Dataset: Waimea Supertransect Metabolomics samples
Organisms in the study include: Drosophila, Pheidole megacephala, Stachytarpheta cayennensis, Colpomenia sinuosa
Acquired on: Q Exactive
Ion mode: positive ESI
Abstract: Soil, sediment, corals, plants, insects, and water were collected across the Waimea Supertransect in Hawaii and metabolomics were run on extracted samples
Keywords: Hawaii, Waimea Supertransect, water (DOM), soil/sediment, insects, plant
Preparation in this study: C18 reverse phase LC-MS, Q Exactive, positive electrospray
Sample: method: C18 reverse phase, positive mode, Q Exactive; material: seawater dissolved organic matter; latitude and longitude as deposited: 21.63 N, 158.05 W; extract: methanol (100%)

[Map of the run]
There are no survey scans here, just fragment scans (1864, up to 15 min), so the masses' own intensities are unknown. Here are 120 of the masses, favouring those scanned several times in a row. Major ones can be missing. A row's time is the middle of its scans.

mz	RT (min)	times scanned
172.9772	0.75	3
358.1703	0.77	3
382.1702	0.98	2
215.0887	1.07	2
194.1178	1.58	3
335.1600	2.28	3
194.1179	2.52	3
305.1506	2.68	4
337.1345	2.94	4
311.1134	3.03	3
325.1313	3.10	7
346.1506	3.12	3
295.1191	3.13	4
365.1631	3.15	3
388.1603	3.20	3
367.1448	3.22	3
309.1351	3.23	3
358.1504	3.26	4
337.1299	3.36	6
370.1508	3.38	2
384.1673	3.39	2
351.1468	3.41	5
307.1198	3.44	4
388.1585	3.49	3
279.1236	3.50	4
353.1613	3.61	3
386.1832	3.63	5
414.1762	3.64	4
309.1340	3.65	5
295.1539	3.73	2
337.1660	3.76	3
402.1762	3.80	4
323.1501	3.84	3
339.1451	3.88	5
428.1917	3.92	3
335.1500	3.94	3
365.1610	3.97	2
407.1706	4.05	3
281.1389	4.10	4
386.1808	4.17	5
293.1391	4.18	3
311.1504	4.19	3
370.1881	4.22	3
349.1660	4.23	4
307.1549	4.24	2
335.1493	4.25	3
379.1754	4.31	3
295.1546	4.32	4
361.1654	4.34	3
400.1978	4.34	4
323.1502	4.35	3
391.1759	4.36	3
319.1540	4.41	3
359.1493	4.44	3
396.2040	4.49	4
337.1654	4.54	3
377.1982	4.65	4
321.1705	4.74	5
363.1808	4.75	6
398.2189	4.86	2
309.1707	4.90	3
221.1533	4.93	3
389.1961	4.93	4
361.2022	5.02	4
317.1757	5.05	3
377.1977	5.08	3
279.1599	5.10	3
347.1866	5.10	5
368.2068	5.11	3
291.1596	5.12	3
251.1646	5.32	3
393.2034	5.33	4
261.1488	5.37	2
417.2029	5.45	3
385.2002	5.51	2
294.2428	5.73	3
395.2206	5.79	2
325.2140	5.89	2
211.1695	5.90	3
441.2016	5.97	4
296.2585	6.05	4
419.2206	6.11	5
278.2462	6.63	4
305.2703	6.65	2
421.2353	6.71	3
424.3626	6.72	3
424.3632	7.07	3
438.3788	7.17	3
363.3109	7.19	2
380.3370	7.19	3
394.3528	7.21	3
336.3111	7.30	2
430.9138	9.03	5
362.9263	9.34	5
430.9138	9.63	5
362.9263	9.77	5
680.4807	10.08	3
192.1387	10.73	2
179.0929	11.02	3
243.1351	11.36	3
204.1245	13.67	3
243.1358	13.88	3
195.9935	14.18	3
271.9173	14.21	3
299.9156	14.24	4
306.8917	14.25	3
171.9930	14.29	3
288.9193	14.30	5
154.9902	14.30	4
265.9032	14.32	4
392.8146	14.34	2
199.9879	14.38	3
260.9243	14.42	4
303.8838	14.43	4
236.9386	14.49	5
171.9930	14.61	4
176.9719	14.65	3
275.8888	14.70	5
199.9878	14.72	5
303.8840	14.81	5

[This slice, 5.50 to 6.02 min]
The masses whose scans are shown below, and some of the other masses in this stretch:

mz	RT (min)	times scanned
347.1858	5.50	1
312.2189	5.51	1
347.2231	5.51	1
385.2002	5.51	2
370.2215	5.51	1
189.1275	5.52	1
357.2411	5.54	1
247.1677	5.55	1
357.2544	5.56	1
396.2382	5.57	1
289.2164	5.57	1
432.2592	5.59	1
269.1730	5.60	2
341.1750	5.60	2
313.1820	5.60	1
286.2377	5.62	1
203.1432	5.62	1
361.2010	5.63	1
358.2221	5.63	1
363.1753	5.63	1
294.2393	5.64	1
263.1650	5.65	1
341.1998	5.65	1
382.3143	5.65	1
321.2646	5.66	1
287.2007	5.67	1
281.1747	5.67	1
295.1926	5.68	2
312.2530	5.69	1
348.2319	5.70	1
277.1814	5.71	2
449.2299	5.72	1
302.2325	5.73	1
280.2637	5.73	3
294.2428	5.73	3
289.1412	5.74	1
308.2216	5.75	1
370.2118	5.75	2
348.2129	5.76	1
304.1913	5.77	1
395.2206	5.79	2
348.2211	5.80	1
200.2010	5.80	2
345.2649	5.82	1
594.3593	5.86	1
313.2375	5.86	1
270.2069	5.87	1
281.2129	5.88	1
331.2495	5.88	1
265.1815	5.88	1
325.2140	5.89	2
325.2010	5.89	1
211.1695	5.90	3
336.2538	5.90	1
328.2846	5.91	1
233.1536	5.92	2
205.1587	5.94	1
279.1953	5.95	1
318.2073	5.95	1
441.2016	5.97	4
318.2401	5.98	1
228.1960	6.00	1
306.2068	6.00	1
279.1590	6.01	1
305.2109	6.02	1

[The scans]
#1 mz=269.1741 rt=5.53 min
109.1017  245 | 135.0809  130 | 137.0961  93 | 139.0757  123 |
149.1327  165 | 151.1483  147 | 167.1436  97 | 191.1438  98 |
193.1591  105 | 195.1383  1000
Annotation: Ion formula C15H25O4+; adduct and structure open. Confidence 1.00.
Fragment ions: m/z 195.1383 C12H19O2+; m/z 193.1591 C13H21O+; m/z 191.1438 C13H19O+; m/z 167.1436 C11H19O+; m/z 151.1483 C11H19+; m/z 149.1327 C11H17+; m/z 139.0757 C8H11O2+; m/z 137.0961 C9H13O+; m/z 135.0809 C9H11O+; m/z 109.1017 C8H13+

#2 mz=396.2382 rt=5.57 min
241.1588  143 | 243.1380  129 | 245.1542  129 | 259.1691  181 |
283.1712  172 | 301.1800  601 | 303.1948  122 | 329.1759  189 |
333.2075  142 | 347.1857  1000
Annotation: Likely formula C21H30O6 ([M+NH4]+, ion C21H34NO6+). Confidence 0.95.
Fragment ions: m/z 347.1857 C20H27O5+; m/z 333.2075 C20H29O4+; m/z 329.1759 C20H25O4+; m/z 301.1800 C19H25O3+; m/z 283.1712 C19H23O2+; m/z 259.1691 C17H23O2+; m/z 245.1542 C16H21O2+

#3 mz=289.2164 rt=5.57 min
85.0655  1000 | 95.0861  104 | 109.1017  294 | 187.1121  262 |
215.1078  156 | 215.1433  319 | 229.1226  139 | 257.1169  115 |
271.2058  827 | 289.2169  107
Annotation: Ion formula C19H29O2+; adduct and structure open. Confidence 1.00.
Fragment ions: m/z 289.2169 C19H29O2+ (precursor); m/z 271.2058 C19H27O+; m/z 215.1433 C15H19O+; m/z 187.1121 C13H15O+; m/z 109.1017 C8H13+; m/z 95.0861 C7H11+; m/z 85.0655 C5H9O+

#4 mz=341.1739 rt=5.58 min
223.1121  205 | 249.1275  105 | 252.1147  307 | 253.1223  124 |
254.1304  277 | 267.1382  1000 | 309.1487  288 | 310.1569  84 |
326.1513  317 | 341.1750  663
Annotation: Ion formula C21H25O4+; adduct and structure open. Confidence 0.99.
Fragment ions: m/z 341.1750 C21H25O4+ (precursor); m/z 326.1513 C20H22O4+•; m/z 309.1487 C20H21O3+; m/z 267.1382 C18H19O2+; m/z 254.1304 C17H18O2+•; m/z 253.1223 C17H17O2+; m/z 252.1147 C17H16O2+•; m/z 249.1275 C18H17O+; m/z 223.1121 C16H15O+

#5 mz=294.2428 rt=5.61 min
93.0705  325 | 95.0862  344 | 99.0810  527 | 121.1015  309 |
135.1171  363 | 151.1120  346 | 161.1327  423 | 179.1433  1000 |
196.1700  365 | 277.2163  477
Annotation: Ion formula C18H32NO2+; adduct and structure open. Confidence 0.99.
Fragment ions: m/z 277.2163 C18H29O2+; m/z 196.1700 C12H22NO+; m/z 179.1433 C12H19O+; m/z 161.1327 C12H17+; m/z 151.1120 C10H15O+; m/z 135.1171 C10H15+; m/z 121.1015 C9H13+; m/z 99.0810 C6H11O+; m/z 95.0862 C7H11+; m/z 93.0705 C7H9+

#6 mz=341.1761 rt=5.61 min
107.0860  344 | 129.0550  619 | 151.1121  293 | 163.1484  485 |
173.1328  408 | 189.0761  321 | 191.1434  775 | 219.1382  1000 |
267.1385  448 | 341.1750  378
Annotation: Best ion formula, uncertain: C21H25O4+. A better scan would help confirm this. Confidence 0.89.
Fragment ions: m/z 341.1750 C21H25O4+ (precursor); m/z 267.1385 C18H19O2+; m/z 219.1382 C14H19O2+; m/z 191.1434 C13H19O+; m/z 173.1328 C13H17+; m/z 163.1484 C12H19+; m/z 151.1121 C10H15O+; m/z 129.0550 C6H9O3+; m/z 107.0860 C8H11+

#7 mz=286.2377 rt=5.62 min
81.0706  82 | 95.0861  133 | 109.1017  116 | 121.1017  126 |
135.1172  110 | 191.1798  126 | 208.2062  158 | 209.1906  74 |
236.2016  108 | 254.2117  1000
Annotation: Ion formula C16H32NO3+; adduct and structure open. Confidence 1.00.
Fragment ions: m/z 254.2117 C15H28NO2+; m/z 236.2016 C15H26NO+; m/z 209.1906 C14H25O+; m/z 208.2062 C14H26N+; m/z 191.1798 C14H23+; m/z 135.1172 C10H15+; m/z 121.1017 C9H13+; m/z 109.1017 C8H13+; m/z 95.0861 C7H11+; m/z 81.0706 C6H9+

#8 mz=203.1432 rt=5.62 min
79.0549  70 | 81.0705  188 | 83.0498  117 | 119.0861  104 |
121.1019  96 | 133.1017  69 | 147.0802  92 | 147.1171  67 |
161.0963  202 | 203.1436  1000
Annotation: Ion formula C14H19O+; adduct and structure open. Confidence 1.00.
Fragment ions: m/z 203.1436 C14H19O+ (precursor); m/z 161.0963 C11H13O+; m/z 147.1171 C11H15+; m/z 147.0802 C10H11O+; m/z 133.1017 C10H13+; m/z 121.1019 C9H13+; m/z 119.0861 C9H11+; m/z 83.0498 C5H7O+; m/z 81.0705 C6H9+; m/z 79.0549 C6H7+

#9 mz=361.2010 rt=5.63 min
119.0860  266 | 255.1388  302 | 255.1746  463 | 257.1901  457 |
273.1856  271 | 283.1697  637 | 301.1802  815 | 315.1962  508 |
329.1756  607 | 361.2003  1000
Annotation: Elutes with scan 2, and the two masses fit one molecule, C21H30O6, as [M+NH4]+ there and [M+H-H2O]+ here. That would make the ion C21H29O5+.
Fragment ions: m/z 361.2003 C21H29O5+ (precursor); m/z 329.1756 C20H25O4+; m/z 315.1962 C20H27O3+; m/z 301.1802 C19H25O3+; m/z 283.1697 C19H23O2+; m/z 273.1856 C18H25O2+; m/z 257.1901 C18H25O+; m/z 255.1746 C18H23O+; m/z 255.1388 C17H19O2+; m/z 119.0860 C9H11+

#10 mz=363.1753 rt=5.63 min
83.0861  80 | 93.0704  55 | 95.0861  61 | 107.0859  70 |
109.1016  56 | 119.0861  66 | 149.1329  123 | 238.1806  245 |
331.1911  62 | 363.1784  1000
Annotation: By mass alone: 149.1329 C11H17+, 119.0861 C9H11+, 109.1016 C8H13+, 107.0859 C8H11+, 95.0861 C7H11+, 93.0704 C7H9+, 83.0861 C6H11+.

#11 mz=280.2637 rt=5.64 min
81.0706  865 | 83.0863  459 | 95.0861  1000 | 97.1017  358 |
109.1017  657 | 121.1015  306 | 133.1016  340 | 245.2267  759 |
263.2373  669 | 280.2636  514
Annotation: Ion formula C18H34NO+; adduct and structure open. Confidence 0.99. Likely class: Fatty Acyls.
Fragment ions: m/z 280.2636 C18H34NO+ (precursor); m/z 263.2373 C18H31O+; m/z 245.2267 C18H29+; m/z 133.1016 C10H13+; m/z 121.1015 C9H13+; m/z 109.1017 C8H13+; m/z 97.1017 C7H13+; m/z 95.0861 C7H11+; m/z 83.0863 C6H11+; m/z 81.0706 C6H9+

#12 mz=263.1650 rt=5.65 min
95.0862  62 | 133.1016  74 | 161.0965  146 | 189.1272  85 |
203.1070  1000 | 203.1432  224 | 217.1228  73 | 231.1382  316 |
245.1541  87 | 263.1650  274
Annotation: Ion formula C16H23O3+; adduct and structure open. Confidence 1.00.
Fragment ions: m/z 263.1650 C16H23O3+ (precursor); m/z 245.1541 C16H21O2+; m/z 231.1382 C15H19O2+; m/z 217.1228 C14H17O2+; m/z 203.1432 C14H19O+; m/z 203.1070 C13H15O2+; m/z 189.1272 C13H17O+; m/z 161.0965 C11H13O+; m/z 133.1016 C10H13+; m/z 95.0862 C7H11+

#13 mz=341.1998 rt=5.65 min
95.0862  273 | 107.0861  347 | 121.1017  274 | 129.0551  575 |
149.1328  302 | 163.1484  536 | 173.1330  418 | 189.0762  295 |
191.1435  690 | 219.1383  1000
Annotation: By mass alone: 173.1330 C13H17+, 163.1484 C12H19+, 149.1328 C11H17+, 129.0551 C6H9O3+, 121.1017 C9H13+, 107.0861 C8H11+, 95.0862 C7H11+.

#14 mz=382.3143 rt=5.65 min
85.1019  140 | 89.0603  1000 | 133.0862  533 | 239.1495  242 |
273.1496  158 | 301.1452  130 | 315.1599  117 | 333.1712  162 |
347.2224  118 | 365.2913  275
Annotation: Likely formula C19H40O6 ([M+NH4]+, ion C19H44NO6+). Confidence 0.95. Likely class: Organooxygen compounds.
Chance of each structure for C19H40O6 [M+NH4]+: 3,6,9,12,15-Pentaoxatetracosan-1-ol, CCCCCCCCCOCCOCCOCCOCCOCCO: 22%; not listed: 78%
Fragment ions: m/z 365.2913 C19H41O6+; m/z 239.1495 C10H23O6+; m/z 133.0862 C6H13O3+; m/z 89.0603 C4H9O2+; m/z 85.1019 C6H13+

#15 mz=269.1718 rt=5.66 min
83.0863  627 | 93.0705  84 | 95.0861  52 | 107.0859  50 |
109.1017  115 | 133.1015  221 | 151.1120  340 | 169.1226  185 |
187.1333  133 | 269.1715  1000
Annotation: By mass alone: 83.0863 C6H11+.

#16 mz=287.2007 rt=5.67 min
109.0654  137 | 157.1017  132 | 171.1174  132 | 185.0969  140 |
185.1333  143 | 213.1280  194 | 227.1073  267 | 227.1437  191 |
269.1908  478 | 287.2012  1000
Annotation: Ion formula C19H27O2+; adduct and structure open. Confidence 0.99.
Fragment ions: m/z 287.2012 C19H27O2+ (precursor); m/z 269.1908 C19H25O+; m/z 227.1437 C16H19O+; m/z 213.1280 C15H17O+; m/z 185.1333 C14H17+; m/z 185.0969 C13H13O+; m/z 171.1174 C13H15+; m/z 157.1017 C12H13+; m/z 109.0654 C7H9O+

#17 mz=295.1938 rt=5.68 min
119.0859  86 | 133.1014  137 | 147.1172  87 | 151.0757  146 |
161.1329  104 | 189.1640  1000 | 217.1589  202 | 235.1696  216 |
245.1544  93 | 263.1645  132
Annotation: Candidate ion formulas, none certain: C14H31O4S+ 0.08. By mass alone: 161.1329 C12H17+, 147.1172 C11H15+, 133.1014 C10H13+, 119.0859 C9H11+.

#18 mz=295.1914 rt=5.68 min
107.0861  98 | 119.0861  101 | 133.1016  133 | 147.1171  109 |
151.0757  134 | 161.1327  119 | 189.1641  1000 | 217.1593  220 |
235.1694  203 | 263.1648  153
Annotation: Best ion formula, uncertain: C17H27O4+. Confidence 0.80.
Fragment ions: m/z 263.1648 C16H23O3+; m/z 235.1694 C15H23O2+; m/z 217.1593 C15H21O+; m/z 189.1641 C14H21+; m/z 161.1327 C12H17+; m/z 151.0757 C9H11O2+; m/z 147.1171 C11H15+; m/z 133.1016 C10H13+; m/z 119.0861 C9H11+; m/z 107.0861 C8H11+

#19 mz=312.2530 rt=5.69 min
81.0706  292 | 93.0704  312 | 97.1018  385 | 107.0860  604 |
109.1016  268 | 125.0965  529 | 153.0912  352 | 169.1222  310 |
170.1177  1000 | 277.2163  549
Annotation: Ion formula C18H34NO3+; adduct and structure open. Confidence 1.00.
Fragment ions: m/z 277.2163 C18H29O2+; m/z 170.1177 C9H16NO2+; m/z 169.1222 C10H17O2+; m/z 153.0912 C9H13O2+; m/z 125.0965 C8H13O+; m/z 109.1016 C8H13+; m/z 107.0860 C8H11+; m/z 97.1018 C7H13+; m/z 93.0704 C7H9+; m/z 81.0706 C6H9+

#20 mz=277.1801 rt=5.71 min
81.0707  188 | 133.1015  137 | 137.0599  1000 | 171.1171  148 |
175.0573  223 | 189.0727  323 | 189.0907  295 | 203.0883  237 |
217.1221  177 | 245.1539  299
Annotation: Ion formula C17H25O3+; adduct and structure open. Confidence 0.98.
Chance of each structure for C17H24O3 [M+H]+: C=C1CCC=C(C)C(=O)C(OC(C)=O)C2C1CC2(C)C: 20%; CC(=O)OC1OC=CC12CC1C=C(C)CCC1C2(C)C: 6%; 12-deoxytrichodermin, C=C1C2CC(OC(C)=O)C1(C)C1(C)CCC(C)=CC1O2: 6%; not listed: 68%
Fragment ions: m/z 245.1539 C16H21O2+; m/z 217.1221 C14H17O2+; m/z 171.1171 C13H15+; m/z 137.0599 C8H9O2+; m/z 133.1015 C10H13+; m/z 81.0707 C6H9+

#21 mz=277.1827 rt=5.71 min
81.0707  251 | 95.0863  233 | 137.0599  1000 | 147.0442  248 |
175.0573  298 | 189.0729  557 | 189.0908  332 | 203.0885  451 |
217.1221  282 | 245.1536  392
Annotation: Not annotated.

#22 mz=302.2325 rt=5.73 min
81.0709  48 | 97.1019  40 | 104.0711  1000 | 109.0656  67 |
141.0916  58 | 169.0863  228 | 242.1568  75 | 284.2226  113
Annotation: Ion formula C16H32NO4+; adduct and structure open. Confidence 0.99.
Fragment ions: m/z 284.2226 C16H30NO3+; m/z 141.0916 C8H13O2+; m/z 109.0656 C7H9O+; m/z 104.0711 C4H10NO2+; m/z 97.1019 C7H13+; m/z 81.0709 C6H9+

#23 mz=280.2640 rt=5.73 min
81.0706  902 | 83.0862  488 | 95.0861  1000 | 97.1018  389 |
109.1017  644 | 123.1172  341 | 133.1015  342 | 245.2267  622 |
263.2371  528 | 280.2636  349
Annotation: Ion formula C18H34NO+; adduct and structure open. Confidence 0.99. Likely class: Fatty Acyls.
Fragment ions: m/z 280.2636 C18H34NO+ (precursor); m/z 263.2371 C18H31O+; m/z 245.2267 C18H29+; m/z 133.1015 C10H13+; m/z 123.1172 C9H15+; m/z 109.1017 C8H13+; m/z 97.1018 C7H13+; m/z 95.0861 C7H11+; m/z 83.0862 C6H11+; m/z 81.0706 C6H9+

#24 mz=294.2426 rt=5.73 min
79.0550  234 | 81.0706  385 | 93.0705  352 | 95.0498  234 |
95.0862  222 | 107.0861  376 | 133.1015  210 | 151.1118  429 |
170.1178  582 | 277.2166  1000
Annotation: Ion formula C18H32NO2+; adduct and structure open. Confidence 0.98.
Fragment ions: m/z 277.2166 C18H29O2+; m/z 170.1178 C9H16NO2+; m/z 151.1118 C10H15O+; m/z 133.1015 C10H13+; m/z 107.0861 C8H11+; m/z 95.0862 C7H11+; m/z 95.0498 C6H7O+; m/z 93.0705 C7H9+; m/z 81.0706 C6H9+; m/z 79.0550 C6H7+

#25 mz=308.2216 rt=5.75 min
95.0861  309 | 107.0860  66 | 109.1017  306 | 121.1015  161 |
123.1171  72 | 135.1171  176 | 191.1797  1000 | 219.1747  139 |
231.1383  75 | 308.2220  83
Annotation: Ion formula C18H30NO3+; adduct and structure open. Confidence 0.99.
Fragment ions: m/z 308.2220 C18H30NO3+ (precursor); m/z 231.1383 C15H19O2+; m/z 219.1747 C15H23O+; m/z 191.1797 C14H23+; m/z 135.1171 C10H15+; m/z 123.1171 C9H15+; m/z 121.1015 C9H13+; m/z 109.1017 C8H13+; m/z 107.0860 C8H11+; m/z 95.0861 C7H11+

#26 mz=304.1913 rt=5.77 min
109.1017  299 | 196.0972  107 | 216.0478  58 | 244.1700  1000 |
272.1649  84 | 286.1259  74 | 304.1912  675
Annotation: Ion formula C18H26NO3+; adduct and structure open. Confidence 0.99.
Fragment ions: m/z 304.1912 C18H26NO3+ (precursor); m/z 272.1649 C17H22NO2+; m/z 244.1700 C16H22NO+; m/z 196.0972 C10H14NO3+; m/z 109.1017 C8H13+

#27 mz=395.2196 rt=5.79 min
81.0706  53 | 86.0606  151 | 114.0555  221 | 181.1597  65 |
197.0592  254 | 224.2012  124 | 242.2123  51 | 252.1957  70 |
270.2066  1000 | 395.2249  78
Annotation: By mass alone: 114.0555 C5H8NO2+, 86.0606 C4H8NO+, 81.0706 C6H9+.

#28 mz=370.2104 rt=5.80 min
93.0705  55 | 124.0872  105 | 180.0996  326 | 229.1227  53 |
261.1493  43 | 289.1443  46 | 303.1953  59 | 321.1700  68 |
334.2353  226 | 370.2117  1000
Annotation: Precursor loses HCl to 334.2353. By mass alone: 124.0872 C6H10N3+, 93.0705 C7H9+.

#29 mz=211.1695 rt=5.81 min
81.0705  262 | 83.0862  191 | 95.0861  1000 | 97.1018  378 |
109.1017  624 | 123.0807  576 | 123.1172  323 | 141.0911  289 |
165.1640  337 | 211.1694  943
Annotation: Likely formula C13H22O2 ([M+H]+, ion C13H23O2+). Confidence 0.99.
Fragment ions: m/z 211.1694 C13H23O2+ (precursor); m/z 165.1640 C12H21+; m/z 141.0911 C8H13O2+; m/z 123.1172 C9H15+; m/z 123.0807 C8H11O+; m/z 109.1017 C8H13+; m/z 97.1018 C7H13+; m/z 95.0861 C7H11+; m/z 83.0862 C6H11+; m/z 81.0705 C6H9+

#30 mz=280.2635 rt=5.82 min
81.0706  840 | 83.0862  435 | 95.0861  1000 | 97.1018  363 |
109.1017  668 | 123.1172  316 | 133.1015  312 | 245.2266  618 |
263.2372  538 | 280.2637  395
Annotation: Ion formula C18H34NO+; adduct and structure open. Confidence 0.99. Likely class: Fatty Acyls.
Fragment ions: m/z 280.2637 C18H34NO+ (precursor); m/z 263.2372 C18H31O+; m/z 245.2266 C18H29+; m/z 133.1015 C10H13+; m/z 123.1172 C9H15+; m/z 109.1017 C8H13+; m/z 97.1018 C7H13+; m/z 95.0861 C7H11+; m/z 83.0862 C6H11+; m/z 81.0706 C6H9+

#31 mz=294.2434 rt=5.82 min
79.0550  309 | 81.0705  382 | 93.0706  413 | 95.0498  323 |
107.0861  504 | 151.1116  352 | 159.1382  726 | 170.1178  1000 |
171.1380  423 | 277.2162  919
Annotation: Ion formula C18H32NO2+; adduct and structure open. Confidence 0.93.
Fragment ions: m/z 277.2162 C18H29O2+; m/z 171.1380 C10H19O2+; m/z 170.1178 C9H16NO2+; m/z 159.1382 C9H19O2+; m/z 151.1116 C10H15O+; m/z 107.0861 C8H11+; m/z 95.0498 C6H7O+; m/z 93.0706 C7H9+; m/z 81.0705 C6H9+; m/z 79.0550 C6H7+

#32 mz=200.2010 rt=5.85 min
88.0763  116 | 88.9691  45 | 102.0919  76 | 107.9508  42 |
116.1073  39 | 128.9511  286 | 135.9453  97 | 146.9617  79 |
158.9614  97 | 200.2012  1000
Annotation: Best ion formula, uncertain: C12H26NO+.

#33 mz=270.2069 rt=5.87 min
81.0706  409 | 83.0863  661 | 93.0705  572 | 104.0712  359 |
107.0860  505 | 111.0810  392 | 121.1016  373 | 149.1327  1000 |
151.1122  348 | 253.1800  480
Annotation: Ion formula C15H28NO3+; adduct and structure open. Confidence 1.00. Likely class: Carboxylic acids and derivatives.
Fragment ions: m/z 253.1800 C15H25O3+; m/z 151.1122 C10H15O+; m/z 149.1327 C11H17+; m/z 121.1016 C9H13+; m/z 111.0810 C7H11O+; m/z 107.0860 C8H11+; m/z 104.0712 C4H10NO2+; m/z 93.0705 C7H9+; m/z 83.0863 C6H11+; m/z 81.0706 C6H9+

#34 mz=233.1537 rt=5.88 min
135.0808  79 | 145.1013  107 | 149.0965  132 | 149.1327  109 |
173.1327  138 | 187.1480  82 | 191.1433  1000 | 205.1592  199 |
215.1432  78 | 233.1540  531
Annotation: Ion formula C15H21O2+; adduct and structure open. Confidence 1.00.
Fragment ions: m/z 233.1540 C15H21O2+ (precursor); m/z 215.1432 C15H19O+; m/z 205.1592 C14H21O+; m/z 191.1433 C13H19O+; m/z 187.1480 C14H19+; m/z 173.1327 C13H17+; m/z 149.1327 C11H17+; m/z 149.0965 C10H13O+; m/z 145.1013 C11H13+; m/z 135.0808 C9H11O+

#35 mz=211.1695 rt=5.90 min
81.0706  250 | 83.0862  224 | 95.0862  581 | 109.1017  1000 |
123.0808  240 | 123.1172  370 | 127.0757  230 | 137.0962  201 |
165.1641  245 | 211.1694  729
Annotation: Likely formula C13H22O2 ([M+H]+, ion C13H23O2+). Confidence 0.98.
Fragment ions: m/z 211.1694 C13H23O2+ (precursor); m/z 165.1641 C12H21+; m/z 137.0962 C9H13O+; m/z 127.0757 C7H11O2+; m/z 123.1172 C9H15+; m/z 123.0808 C8H11O+; m/z 109.1017 C8H13+; m/z 95.0862 C7H11+; m/z 83.0862 C6H11+; m/z 81.0706 C6H9+

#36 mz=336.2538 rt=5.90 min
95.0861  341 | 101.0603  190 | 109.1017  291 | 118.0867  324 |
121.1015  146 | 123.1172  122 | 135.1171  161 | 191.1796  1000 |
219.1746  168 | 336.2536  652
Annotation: Ion formula C20H34NO3+; adduct and structure open. Confidence 1.00.
Fragment ions: m/z 336.2536 C20H34NO3+ (precursor); m/z 219.1746 C15H23O+; m/z 191.1796 C14H23+; m/z 135.1171 C10H15+; m/z 123.1172 C9H15+; m/z 121.1015 C9H13+; m/z 118.0867 C5H12NO2+; m/z 109.1017 C8H13+; m/z 101.0603 C5H9O2+; m/z 95.0861 C7H11+

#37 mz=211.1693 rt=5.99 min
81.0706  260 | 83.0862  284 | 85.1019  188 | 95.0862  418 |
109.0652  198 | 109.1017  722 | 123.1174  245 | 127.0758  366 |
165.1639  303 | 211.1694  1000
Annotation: Likely formula C13H22O2 ([M+H]+, ion C13H23O2+). Confidence 0.94.
Chance of each structure for C13H22O2 [M+H]+: 2-heptyl-3,4-dimethyl-2H-furan-5-one, CCCCCCCC1OC(=O)C(C)=C1C: 17%; 5-methyl-3-(5-methylheptyl)furan-2(5H)-one, CCC(C)CCCCC1=CC(C)OC1=O: 4%; 3-nonylideneoxolan-2-one, CCCCCCCCC=C1CCOC1=O: 3%; not listed: 76%
Fragment ions: m/z 211.1694 C13H23O2+ (precursor); m/z 165.1639 C12H21+; m/z 127.0758 C7H11O2+; m/z 123.1174 C9H15+; m/z 109.1017 C8H13+; m/z 109.0652 C7H9O+; m/z 95.0862 C7H11+; m/z 85.1019 C6H13+; m/z 83.0862 C6H11+; m/z 81.0706 C6H9+

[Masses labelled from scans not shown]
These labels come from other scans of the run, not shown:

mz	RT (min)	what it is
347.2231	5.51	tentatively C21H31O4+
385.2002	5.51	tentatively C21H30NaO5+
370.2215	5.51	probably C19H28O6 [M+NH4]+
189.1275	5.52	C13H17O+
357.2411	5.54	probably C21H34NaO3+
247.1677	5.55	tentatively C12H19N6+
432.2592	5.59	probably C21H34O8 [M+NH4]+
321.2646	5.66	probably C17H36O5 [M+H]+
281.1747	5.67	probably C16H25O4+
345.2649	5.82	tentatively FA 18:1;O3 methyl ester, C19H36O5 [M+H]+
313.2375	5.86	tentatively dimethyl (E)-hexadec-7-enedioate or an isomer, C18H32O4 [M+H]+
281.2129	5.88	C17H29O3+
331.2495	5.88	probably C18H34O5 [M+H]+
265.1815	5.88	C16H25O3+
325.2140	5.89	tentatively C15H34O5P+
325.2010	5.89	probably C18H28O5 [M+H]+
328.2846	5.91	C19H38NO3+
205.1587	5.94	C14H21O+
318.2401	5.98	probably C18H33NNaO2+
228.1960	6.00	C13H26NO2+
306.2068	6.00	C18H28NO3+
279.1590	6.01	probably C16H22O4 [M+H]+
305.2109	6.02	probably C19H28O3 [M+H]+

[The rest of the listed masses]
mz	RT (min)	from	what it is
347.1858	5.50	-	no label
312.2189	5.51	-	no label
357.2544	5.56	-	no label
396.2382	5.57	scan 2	probably C21H30O6 [M+NH4]+
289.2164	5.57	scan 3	C19H29O2+
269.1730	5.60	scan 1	C15H25O4+
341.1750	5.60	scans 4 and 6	C21H25O4+
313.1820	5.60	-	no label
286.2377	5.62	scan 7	C16H32NO3+
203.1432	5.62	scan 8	C14H19O+
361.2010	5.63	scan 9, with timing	probably [M+H-H2O]+ of the molecule that gives 396.2382 (C21H30O6)
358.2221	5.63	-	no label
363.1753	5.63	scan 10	no label
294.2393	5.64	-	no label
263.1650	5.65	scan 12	C16H23O3+
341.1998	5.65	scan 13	no label
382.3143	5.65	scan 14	probably C19H40O6 [M+NH4]+
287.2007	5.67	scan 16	C19H27O2+
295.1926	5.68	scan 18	tentatively C17H27O4+
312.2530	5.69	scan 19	C18H34NO3+
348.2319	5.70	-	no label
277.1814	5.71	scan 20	C17H25O3+
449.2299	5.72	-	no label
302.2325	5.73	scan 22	C16H32NO4+
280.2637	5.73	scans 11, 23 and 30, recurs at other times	C18H34NO+ (perhaps background, or a peak's tail)
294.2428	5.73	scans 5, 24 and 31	C18H32NO2+
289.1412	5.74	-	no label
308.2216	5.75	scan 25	C18H30NO3+
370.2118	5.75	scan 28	no label
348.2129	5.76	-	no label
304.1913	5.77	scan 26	C18H26NO3+
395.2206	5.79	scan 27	no label
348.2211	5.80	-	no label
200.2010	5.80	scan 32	tentatively C12H26NO+
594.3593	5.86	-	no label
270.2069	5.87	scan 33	C15H28NO3+
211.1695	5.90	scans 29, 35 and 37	probably C13H22O2 [M+H]+
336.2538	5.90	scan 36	C20H34NO3+
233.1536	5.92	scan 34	C15H21O2+
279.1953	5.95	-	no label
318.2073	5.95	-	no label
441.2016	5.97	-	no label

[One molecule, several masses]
- At 5.57 min, 2 masses probably come from one molecule, C21H30O6: 396.2382 [M+NH4]+ and 361.2010 [M+H-H2O]+.